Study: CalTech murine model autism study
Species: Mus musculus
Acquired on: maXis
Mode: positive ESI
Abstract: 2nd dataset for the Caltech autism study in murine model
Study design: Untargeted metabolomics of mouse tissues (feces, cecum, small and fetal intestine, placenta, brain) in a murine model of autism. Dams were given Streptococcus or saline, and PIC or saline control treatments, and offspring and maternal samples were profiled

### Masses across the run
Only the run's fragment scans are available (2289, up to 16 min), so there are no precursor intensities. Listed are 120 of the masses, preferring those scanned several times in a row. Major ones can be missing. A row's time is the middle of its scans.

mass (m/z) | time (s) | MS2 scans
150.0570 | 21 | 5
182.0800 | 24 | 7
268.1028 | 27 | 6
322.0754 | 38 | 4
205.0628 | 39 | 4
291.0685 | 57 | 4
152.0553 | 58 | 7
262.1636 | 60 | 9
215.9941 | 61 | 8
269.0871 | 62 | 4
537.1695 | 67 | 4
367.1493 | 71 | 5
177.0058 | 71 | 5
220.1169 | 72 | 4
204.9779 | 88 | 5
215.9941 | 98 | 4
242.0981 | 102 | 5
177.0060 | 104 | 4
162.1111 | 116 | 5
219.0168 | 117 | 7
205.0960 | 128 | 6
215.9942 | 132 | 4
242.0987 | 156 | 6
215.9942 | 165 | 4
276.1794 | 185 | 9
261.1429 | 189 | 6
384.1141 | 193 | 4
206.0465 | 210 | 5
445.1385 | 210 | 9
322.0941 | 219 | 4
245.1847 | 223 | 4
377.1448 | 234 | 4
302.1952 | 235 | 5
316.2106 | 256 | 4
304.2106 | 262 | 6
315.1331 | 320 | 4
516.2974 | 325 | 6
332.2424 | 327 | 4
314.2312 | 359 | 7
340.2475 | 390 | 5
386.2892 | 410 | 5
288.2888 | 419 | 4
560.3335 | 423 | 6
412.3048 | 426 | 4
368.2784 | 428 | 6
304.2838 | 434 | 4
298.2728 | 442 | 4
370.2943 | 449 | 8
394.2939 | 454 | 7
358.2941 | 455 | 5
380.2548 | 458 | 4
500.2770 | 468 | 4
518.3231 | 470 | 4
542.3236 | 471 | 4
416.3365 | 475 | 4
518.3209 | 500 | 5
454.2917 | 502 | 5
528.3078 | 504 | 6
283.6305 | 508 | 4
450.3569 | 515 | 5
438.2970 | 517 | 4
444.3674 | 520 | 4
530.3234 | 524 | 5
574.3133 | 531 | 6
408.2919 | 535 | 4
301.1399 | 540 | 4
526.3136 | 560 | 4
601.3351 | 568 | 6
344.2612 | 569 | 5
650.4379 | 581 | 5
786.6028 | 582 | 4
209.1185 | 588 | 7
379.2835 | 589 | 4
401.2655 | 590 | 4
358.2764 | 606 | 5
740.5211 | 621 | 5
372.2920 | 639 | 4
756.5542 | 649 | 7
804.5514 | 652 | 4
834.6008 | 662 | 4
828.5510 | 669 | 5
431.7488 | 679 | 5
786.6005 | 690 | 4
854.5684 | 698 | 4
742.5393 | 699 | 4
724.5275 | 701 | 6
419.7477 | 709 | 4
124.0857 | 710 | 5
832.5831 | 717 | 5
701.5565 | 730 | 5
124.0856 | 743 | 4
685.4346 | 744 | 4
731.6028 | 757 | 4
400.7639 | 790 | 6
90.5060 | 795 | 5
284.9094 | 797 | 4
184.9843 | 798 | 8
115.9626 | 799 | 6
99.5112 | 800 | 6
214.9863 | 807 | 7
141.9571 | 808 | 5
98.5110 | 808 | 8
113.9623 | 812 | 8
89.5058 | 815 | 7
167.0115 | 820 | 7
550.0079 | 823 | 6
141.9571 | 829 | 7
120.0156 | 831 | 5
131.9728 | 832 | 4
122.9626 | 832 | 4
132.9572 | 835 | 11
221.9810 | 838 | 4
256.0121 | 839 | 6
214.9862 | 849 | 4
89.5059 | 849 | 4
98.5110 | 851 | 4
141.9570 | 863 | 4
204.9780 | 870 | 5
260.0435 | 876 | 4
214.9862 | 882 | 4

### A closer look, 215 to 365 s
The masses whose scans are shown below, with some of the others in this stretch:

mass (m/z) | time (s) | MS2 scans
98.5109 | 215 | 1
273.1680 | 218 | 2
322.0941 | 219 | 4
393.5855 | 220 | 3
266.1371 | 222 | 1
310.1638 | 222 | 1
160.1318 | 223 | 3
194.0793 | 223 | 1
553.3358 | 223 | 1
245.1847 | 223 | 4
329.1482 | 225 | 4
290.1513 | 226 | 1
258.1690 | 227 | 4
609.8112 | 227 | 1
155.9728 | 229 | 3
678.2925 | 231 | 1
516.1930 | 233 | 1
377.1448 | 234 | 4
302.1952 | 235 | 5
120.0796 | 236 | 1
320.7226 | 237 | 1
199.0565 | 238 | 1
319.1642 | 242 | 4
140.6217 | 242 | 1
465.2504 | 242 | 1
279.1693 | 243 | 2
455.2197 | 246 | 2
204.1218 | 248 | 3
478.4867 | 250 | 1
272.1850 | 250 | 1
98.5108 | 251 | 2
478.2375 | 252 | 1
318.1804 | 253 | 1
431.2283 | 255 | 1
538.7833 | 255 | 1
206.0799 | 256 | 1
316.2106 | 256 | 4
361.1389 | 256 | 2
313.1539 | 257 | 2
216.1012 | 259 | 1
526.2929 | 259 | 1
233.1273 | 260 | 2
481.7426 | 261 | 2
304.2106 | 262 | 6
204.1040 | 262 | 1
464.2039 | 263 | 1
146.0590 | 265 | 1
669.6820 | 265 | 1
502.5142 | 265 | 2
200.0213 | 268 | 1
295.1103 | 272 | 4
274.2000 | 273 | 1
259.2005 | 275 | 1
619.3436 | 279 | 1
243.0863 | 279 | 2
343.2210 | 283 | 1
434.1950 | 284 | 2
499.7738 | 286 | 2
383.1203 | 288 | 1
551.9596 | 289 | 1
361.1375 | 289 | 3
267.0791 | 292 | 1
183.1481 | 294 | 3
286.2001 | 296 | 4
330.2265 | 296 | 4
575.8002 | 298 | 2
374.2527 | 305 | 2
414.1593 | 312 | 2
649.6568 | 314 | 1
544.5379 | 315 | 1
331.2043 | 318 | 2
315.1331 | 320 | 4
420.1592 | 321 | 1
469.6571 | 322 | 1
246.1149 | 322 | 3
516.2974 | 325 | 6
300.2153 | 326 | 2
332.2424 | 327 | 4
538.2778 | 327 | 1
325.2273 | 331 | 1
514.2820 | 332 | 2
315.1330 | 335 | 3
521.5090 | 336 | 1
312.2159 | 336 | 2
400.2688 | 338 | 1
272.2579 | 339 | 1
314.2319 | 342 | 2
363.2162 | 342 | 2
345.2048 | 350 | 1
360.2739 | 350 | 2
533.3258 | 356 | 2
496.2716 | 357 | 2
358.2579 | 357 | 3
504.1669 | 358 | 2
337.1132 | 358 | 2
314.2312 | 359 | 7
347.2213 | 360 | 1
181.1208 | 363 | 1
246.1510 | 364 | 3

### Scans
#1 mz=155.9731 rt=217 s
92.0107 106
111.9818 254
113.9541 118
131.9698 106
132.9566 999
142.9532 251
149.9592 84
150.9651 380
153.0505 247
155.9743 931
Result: Likely inorganic or metal-containing ion.

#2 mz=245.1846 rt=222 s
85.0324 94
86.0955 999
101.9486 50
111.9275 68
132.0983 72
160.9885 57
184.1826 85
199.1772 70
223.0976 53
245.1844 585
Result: C12H25N2O3+; most likely C12H24N2O3 as [M+H]+. No structure assigned.
Ranked candidates for C12H24N2O3 [M+H]+:
Leucylleucine, CC(C)CC(N)C(=O)NC(CC(C)C)C(=O)O: 25%
H-Leu-Ile-OH, CCC(C)C(NC(=O)C(N)CC(C)C)C(=O)O: 10%
H-Ile-Leu-OH, CCC(C)C(N)C(=O)NC(CC(C)C)C(=O)O: 6%
Isoleucylisoleucine, CCC(C)C(N)C(=O)NC(C(=O)O)C(C)CC: 4%
something else: 55%
Assigned peaks:
86.0955 C5H12N+
245.1844 C12H25N2O3+ precursor

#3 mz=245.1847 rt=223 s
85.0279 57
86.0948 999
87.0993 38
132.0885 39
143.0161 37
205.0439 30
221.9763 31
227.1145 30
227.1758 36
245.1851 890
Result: Ion formula C12H25N2O3+; adduct and structure open. This scan alone may not settle the call. Much of the strong signal is not assigned to this ion.

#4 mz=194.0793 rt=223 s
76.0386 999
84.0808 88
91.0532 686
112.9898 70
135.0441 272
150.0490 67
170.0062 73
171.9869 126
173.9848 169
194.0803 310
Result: Likely Phenylacetylglycine, O=C(O)CNC(=O)Cc1ccccc1 (C10H11NO3, [M+H]+). Likely class: Carboxylic acids and derivatives.
Ranked candidates for C10H11NO3 [M+H]+:
Phenylacetylglycine, O=C(O)CNC(=O)Cc1ccccc1: 89%
something else: 11%
Assigned peaks:
76.0386 C2H6NO2+
91.0532 C7H7+ benzyl/tropylium
135.0441 C8H7O2+ loss of C2H5NO
194.0803 C10H12NO3+ precursor

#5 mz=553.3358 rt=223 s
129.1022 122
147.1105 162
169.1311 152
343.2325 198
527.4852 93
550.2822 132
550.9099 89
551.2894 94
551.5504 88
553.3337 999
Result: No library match. No formula scored well. Fragments with one fitting formula: 129.1022 C6H13N2O+.

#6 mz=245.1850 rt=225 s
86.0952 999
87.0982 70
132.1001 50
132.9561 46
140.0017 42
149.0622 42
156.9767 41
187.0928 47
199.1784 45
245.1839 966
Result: C12H25N2O3+; most likely C12H24N2O3 as [M+H]+. No structure assigned. Likely class: Carboxylic acids and derivatives. This scan alone may not settle the call.
Assigned peaks:
86.0952 C5H12N+
199.1784 C11H23N2O+ loss of CH2O2
245.1839 C12H25N2O3+ precursor

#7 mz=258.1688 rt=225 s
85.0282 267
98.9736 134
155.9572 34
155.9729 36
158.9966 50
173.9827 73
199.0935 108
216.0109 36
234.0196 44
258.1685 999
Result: Best ion formula, uncertain: C13H24NO4+.

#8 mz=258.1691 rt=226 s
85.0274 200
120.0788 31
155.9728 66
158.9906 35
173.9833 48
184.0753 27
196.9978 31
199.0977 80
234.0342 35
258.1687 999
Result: Best ion formula, uncertain: C13H24NO4+.

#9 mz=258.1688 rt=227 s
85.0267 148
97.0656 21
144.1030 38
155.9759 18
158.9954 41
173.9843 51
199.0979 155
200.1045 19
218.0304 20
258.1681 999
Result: Ion formula C13H24NO4+; adduct and structure open. This scan alone may not settle the call.

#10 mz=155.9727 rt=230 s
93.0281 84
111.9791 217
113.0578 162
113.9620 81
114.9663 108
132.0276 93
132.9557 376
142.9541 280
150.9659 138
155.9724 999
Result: Likely inorganic or metal-containing ion.

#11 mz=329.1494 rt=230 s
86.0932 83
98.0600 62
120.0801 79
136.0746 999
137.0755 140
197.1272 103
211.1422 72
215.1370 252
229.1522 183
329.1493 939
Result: C18H21N2O4+; most likely C18H20N2O4 as [M+H]+. No structure assigned.
Assigned peaks:
98.0600 C5H8NO+
120.0801 C8H10N+
136.0746 C8H10NO+
197.1272 C10H17N2O2+
329.1493 C18H21N2O4+ precursor

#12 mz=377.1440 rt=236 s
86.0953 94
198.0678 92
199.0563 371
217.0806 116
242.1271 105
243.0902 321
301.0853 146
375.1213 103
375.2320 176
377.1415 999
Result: Ion formula C17H21N4O6+; adduct and structure open. This scan alone may not settle the call.

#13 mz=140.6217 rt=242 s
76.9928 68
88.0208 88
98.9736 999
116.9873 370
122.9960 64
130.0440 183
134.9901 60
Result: Likely inorganic or metal-containing ion.

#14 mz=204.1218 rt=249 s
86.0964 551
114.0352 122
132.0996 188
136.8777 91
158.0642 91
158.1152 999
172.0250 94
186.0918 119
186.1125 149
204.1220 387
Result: Best ion formula, uncertain: C9H18NO4+.

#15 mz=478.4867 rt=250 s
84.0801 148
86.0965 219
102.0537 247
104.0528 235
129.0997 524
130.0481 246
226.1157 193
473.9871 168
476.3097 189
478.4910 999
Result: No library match. No formula scored well. Fragments with one fitting formula: 102.0537 C4H8NO2+, 86.0965 C5H12N+, 84.0801 C5H10N+. Commonly read as 86.0965 (leucine or isoleucine immonium), 84.0801 (lysine or pipecolate immonium), though other structures fit.

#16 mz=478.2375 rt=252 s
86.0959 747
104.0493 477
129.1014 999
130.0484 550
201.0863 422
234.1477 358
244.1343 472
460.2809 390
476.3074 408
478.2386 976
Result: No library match. No formula scored well. Fragments with one fitting formula: 130.0484 C5H8NO3+, 104.0493 C7H6N+, 86.0959 C5H12N+. Commonly read as 86.0959 (leucine or isoleucine immonium), though other structures fit.

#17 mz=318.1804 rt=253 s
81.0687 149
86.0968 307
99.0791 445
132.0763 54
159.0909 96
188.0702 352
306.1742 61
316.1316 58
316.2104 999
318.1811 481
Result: Best ion formula, uncertain: C17H24N3O3+.
Assigned peaks:
81.0687 C6H9+
86.0968 C5H12N+
99.0791 C6H11O+
132.0763 C4H10N3O2+
159.0909 C10H11N2+
188.0702 C11H10NO2+
318.1811 C17H24N3O3+ precursor

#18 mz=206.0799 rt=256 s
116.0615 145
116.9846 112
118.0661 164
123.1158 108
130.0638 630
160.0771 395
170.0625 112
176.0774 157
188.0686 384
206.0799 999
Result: C11H12NO3+; most likely C11H11NO3 as [M+H]+. No structure assigned.

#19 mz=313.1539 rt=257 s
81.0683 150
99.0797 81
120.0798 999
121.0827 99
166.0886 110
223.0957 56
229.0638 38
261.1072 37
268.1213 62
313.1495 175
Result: Tentatively Phe-Phe, NC(Cc1ccccc1)C(=O)NC(Cc1ccccc1)C(=O)O or a related isomer (C18H20N2O3, [M+H]+). Likely class: Carboxylic acids and derivatives.
Assigned peaks:
99.0797 C6H11O+
120.0798 C8H10N+
313.1495 C18H21N2O3+ precursor

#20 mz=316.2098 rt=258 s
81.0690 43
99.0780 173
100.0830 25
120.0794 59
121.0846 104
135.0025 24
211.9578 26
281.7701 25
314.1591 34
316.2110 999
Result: Best ion formula, uncertain: C16H30NO5+. This scan alone may not settle the call.

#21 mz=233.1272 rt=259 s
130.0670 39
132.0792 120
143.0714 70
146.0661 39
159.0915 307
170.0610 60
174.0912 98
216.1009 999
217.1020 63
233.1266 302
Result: Putatively Tryptophan ethyl ester (C13H16N2O2, [M+H]+): c1cccc2[nH]cc(CC(N)C(=O)OCC)c12.
Assigned peaks:
132.0792 C9H10N+
159.0915 C10H11N2+ tryptophan immonium
174.0912 C11H12NO+ loss of C2H5NO
216.1009 C13H14NO2+ loss of NH3
233.1266 C13H17N2O2+ precursor

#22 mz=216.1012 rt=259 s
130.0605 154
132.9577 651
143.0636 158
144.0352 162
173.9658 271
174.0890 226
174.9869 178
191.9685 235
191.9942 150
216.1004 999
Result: Comes out with scan 21, and the two masses fit one molecule, C13H16N2O2, as [M+H]+ there and [M+H-NH3]+ here. The ion is then C13H14NO2+.

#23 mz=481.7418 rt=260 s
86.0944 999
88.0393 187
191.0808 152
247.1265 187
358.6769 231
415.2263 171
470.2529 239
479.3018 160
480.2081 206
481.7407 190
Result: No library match. No formula scored well. Fragments with one fitting formula: 88.0393 C3H6NO2+.

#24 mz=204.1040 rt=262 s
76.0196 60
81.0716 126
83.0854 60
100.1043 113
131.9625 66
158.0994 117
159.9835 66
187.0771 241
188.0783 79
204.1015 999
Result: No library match. No formula scored well. Mass differences fit NH3 to 187.0771. Fragments with one fitting formula: 83.0854 C6H11+.

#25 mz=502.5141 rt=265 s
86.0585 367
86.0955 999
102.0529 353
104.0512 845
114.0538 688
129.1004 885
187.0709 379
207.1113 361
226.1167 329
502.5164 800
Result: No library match. No formula scored well. Fragments with one fitting formula: 114.0538 C5H8NO2+, 86.0955 C5H12N+. Commonly read as 86.0955 (leucine or isoleucine immonium), though other structures fit.

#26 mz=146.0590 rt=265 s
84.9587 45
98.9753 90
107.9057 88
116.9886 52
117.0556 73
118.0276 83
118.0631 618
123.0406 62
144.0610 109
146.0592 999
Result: Ion formula C9H8NO+; adduct and structure open. This scan alone may not settle the call.

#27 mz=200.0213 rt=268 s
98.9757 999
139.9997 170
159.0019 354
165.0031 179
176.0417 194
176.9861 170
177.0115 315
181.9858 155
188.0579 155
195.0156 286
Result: Likely calcium adduct ion: CaC6H10NO4+. This scan alone may not settle the call.

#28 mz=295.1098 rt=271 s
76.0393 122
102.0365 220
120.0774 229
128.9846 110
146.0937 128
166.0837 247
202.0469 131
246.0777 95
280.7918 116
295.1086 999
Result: Best ion formula, uncertain: C14H19N2O3S+. This scan alone may not settle the call.

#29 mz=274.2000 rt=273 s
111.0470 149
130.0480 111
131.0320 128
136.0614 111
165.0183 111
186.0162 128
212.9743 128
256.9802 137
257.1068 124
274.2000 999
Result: Best ion formula, uncertain: C14H28NO4+. This scan alone may not settle the call. Much of the strong signal is not assigned to this ion.

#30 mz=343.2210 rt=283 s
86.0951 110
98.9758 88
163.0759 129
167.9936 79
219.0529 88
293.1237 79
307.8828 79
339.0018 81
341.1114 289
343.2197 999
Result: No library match. No formula scored well. Fragments with one fitting formula: 86.0951 C5H12N+. Commonly read as 86.0951 (leucine or isoleucine immonium), though other structures fit.

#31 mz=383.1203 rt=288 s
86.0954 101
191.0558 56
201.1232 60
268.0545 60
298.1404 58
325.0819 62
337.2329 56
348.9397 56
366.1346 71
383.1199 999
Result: Best ion formula, uncertain: C18H20N2NaO6+. This ion alone may not settle the call.

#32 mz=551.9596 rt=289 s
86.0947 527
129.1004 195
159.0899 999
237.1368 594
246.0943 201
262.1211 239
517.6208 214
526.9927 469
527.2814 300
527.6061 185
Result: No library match. No formula scored well. Fragments with one fitting formula: 159.0899 C10H11N2+. Commonly read as 159.0899 (tryptophan immonium), though other structures fit.

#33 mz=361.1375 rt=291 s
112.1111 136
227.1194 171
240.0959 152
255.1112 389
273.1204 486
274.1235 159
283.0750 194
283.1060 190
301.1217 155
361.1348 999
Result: Best ion formula, uncertain: C18H21N2O6+. This scan alone may not settle the call.

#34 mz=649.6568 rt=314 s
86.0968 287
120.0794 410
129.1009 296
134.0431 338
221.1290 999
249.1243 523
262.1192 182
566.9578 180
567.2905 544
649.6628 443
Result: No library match. No formula scored well. Fragments with one fitting formula: 120.0794 C8H10N+, 86.0968 C5H12N+. Commonly read as 120.0794 (phenylalanine immonium), 86.0968 (leucine or isoleucine immonium), though other structures fit.

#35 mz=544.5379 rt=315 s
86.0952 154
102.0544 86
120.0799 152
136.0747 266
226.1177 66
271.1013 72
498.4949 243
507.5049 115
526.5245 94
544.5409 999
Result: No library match. No formula scored well. Mass differences fit H2O to 526.5245, C2H6O to 498.4949. Fragments with one fitting formula: 120.0799 C8H10N+, 102.0544 C4H8NO2+, 86.0952 C5H12N+. Commonly read as 120.0799 (phenylalanine immonium), 86.0952 (leucine or isoleucine immonium), though other structures fit.

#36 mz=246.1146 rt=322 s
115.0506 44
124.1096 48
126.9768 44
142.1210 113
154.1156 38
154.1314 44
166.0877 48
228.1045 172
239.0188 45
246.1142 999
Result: Best ion formula, uncertain: C11H20NO3S+. This scan alone may not settle the call.

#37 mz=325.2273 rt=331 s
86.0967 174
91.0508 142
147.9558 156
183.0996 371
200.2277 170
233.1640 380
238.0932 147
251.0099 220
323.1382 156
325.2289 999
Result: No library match. No formula scored well. Fragments with one fitting formula: 86.0967 C5H12N+. Commonly read as 86.0967 (leucine or isoleucine immonium), though other structures fit.

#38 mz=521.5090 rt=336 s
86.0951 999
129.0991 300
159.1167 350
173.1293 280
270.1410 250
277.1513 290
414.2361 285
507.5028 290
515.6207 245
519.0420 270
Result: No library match. No formula scored well. Fragments with one fitting formula: 159.1167 C12H15+, 86.0951 C5H12N+. Commonly read as 86.0951 (leucine or isoleucine immonium), though other structures fit.

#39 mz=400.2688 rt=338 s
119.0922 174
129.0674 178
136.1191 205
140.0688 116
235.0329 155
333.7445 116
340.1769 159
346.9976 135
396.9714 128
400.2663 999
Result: Best ion formula, uncertain: C21H38NO6+. This scan alone may not settle the call. Much of the strong signal is not assigned to this ion.

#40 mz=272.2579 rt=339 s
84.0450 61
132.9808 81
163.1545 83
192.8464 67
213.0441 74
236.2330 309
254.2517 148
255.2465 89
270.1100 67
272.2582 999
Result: Best ion formula, uncertain: C16H34NO2+.

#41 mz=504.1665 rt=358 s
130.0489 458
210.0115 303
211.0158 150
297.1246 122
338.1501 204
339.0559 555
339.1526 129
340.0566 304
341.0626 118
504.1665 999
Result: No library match. No formula scored well. Fragments with one fitting formula: 130.0489 C5H8NO3+.

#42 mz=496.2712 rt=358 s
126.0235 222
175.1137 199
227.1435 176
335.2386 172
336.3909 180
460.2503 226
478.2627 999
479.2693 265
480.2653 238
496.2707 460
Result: Best ion formula, uncertain: C26H42NO6S+.

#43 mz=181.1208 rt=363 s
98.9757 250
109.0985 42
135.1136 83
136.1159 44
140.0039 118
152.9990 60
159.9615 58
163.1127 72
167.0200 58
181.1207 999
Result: Ion formula C11H17O2+; adduct and structure open. This scan alone may not settle the call.

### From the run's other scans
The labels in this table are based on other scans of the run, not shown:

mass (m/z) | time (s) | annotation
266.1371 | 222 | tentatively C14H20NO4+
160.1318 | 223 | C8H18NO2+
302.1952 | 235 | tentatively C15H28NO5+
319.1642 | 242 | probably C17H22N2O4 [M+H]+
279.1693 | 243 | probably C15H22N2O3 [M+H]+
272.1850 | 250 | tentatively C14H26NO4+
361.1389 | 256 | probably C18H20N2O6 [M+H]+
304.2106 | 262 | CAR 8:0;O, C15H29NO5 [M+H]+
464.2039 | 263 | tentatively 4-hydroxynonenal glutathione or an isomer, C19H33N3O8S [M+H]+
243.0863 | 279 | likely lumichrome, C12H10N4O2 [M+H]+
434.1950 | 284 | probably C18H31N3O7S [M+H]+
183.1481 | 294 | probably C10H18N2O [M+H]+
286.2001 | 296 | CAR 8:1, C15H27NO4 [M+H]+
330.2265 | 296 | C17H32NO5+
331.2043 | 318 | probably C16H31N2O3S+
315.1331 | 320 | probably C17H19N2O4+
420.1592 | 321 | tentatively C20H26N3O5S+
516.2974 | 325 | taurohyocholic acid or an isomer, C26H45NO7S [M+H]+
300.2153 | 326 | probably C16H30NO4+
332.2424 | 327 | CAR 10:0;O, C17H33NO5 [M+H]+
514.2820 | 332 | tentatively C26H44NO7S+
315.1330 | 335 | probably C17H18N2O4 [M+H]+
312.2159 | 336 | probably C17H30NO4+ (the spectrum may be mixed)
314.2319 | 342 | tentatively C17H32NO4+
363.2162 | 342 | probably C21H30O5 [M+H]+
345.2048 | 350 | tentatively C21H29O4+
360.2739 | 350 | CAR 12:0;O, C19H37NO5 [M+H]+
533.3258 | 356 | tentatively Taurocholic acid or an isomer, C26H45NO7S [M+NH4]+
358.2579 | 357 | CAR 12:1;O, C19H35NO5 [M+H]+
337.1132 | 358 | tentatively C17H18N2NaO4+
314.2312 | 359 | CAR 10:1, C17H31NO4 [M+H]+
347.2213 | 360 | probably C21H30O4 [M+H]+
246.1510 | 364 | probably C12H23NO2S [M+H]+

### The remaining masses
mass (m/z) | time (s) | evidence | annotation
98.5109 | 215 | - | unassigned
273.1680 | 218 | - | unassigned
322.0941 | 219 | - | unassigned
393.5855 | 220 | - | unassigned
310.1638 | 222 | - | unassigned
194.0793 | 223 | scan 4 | likely Phenylacetylglycine, C10H11NO3 [M+H]+
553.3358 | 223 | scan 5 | unassigned
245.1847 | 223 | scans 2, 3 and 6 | probably C12H24N2O3 [M+H]+
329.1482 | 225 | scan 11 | probably C18H20N2O4 [M+H]+
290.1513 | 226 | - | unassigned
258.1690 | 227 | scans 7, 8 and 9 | tentatively C13H24NO4+
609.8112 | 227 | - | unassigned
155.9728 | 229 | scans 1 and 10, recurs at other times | probably an inorganic or metal-containing ion (perhaps background, or a peak's tail)
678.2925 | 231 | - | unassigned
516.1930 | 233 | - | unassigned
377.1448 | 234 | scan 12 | probably C17H21N4O6+
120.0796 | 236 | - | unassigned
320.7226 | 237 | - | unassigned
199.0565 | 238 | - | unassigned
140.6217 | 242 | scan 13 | probably an inorganic or metal-containing ion
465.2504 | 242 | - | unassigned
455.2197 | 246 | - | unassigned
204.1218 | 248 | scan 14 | tentatively C9H18NO4+
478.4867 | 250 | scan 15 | unassigned
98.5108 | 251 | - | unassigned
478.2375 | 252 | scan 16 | unassigned
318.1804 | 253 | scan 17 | tentatively C17H24N3O3+
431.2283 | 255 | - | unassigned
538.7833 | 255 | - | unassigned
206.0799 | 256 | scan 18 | probably C11H11NO3 [M+H]+
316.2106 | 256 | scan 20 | tentatively C16H30NO5+
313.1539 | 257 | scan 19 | tentatively Phe-Phe or an isomer, C18H20N2O3 [M+H]+
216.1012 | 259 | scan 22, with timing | probably [M+H-NH3]+ of the molecule that gives 233.1273 (putatively Tryptophan ethyl ester)
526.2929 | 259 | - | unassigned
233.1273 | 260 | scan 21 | putatively Tryptophan ethyl ester, C13H16N2O2 [M+H]+
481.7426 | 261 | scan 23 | unassigned
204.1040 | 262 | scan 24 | unassigned
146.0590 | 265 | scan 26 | probably C9H8NO+
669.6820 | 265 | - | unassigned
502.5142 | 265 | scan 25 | unassigned
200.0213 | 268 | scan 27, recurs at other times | probably a calcium adduct ion (perhaps background, or a peak's tail)
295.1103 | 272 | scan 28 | tentatively C14H19N2O3S+
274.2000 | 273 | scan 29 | tentatively C14H28NO4+ (the spectrum may be mixed)
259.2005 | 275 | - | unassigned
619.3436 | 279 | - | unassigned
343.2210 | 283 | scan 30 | unassigned
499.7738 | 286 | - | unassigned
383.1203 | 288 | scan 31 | tentatively C18H20N2NaO6+
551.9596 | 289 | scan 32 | unassigned
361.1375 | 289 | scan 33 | tentatively C18H21N2O6+
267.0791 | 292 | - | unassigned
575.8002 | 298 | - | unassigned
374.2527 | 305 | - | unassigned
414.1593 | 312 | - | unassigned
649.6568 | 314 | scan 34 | unassigned
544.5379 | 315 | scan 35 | unassigned
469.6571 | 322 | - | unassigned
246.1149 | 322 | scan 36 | tentatively C11H20NO3S+
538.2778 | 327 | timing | probably [M+Na]+ of the molecule that gives 516.2974 (taurohyocholic acid or an isomer)
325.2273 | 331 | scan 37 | unassigned
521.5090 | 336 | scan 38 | unassigned
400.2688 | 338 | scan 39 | tentatively C21H38NO6+ (the spectrum may be mixed)
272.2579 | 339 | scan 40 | tentatively C16H34NO2+
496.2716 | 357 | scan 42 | tentatively C26H42NO6S+
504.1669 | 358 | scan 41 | unassigned
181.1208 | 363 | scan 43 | probably C11H17O2+

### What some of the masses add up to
- At 260 s, 2 masses probably come from one molecule, putatively Tryptophan ethyl ester (C13H16N2O2): 233.1273 [M+H]+ and 216.1012 [M+H-NH3]+.
- At 325 s, 2 masses probably come from one molecule, taurohyocholic acid or an isomer (C26H45NO7S): 516.2974 [M+H]+ and 538.2778 [M+Na]+.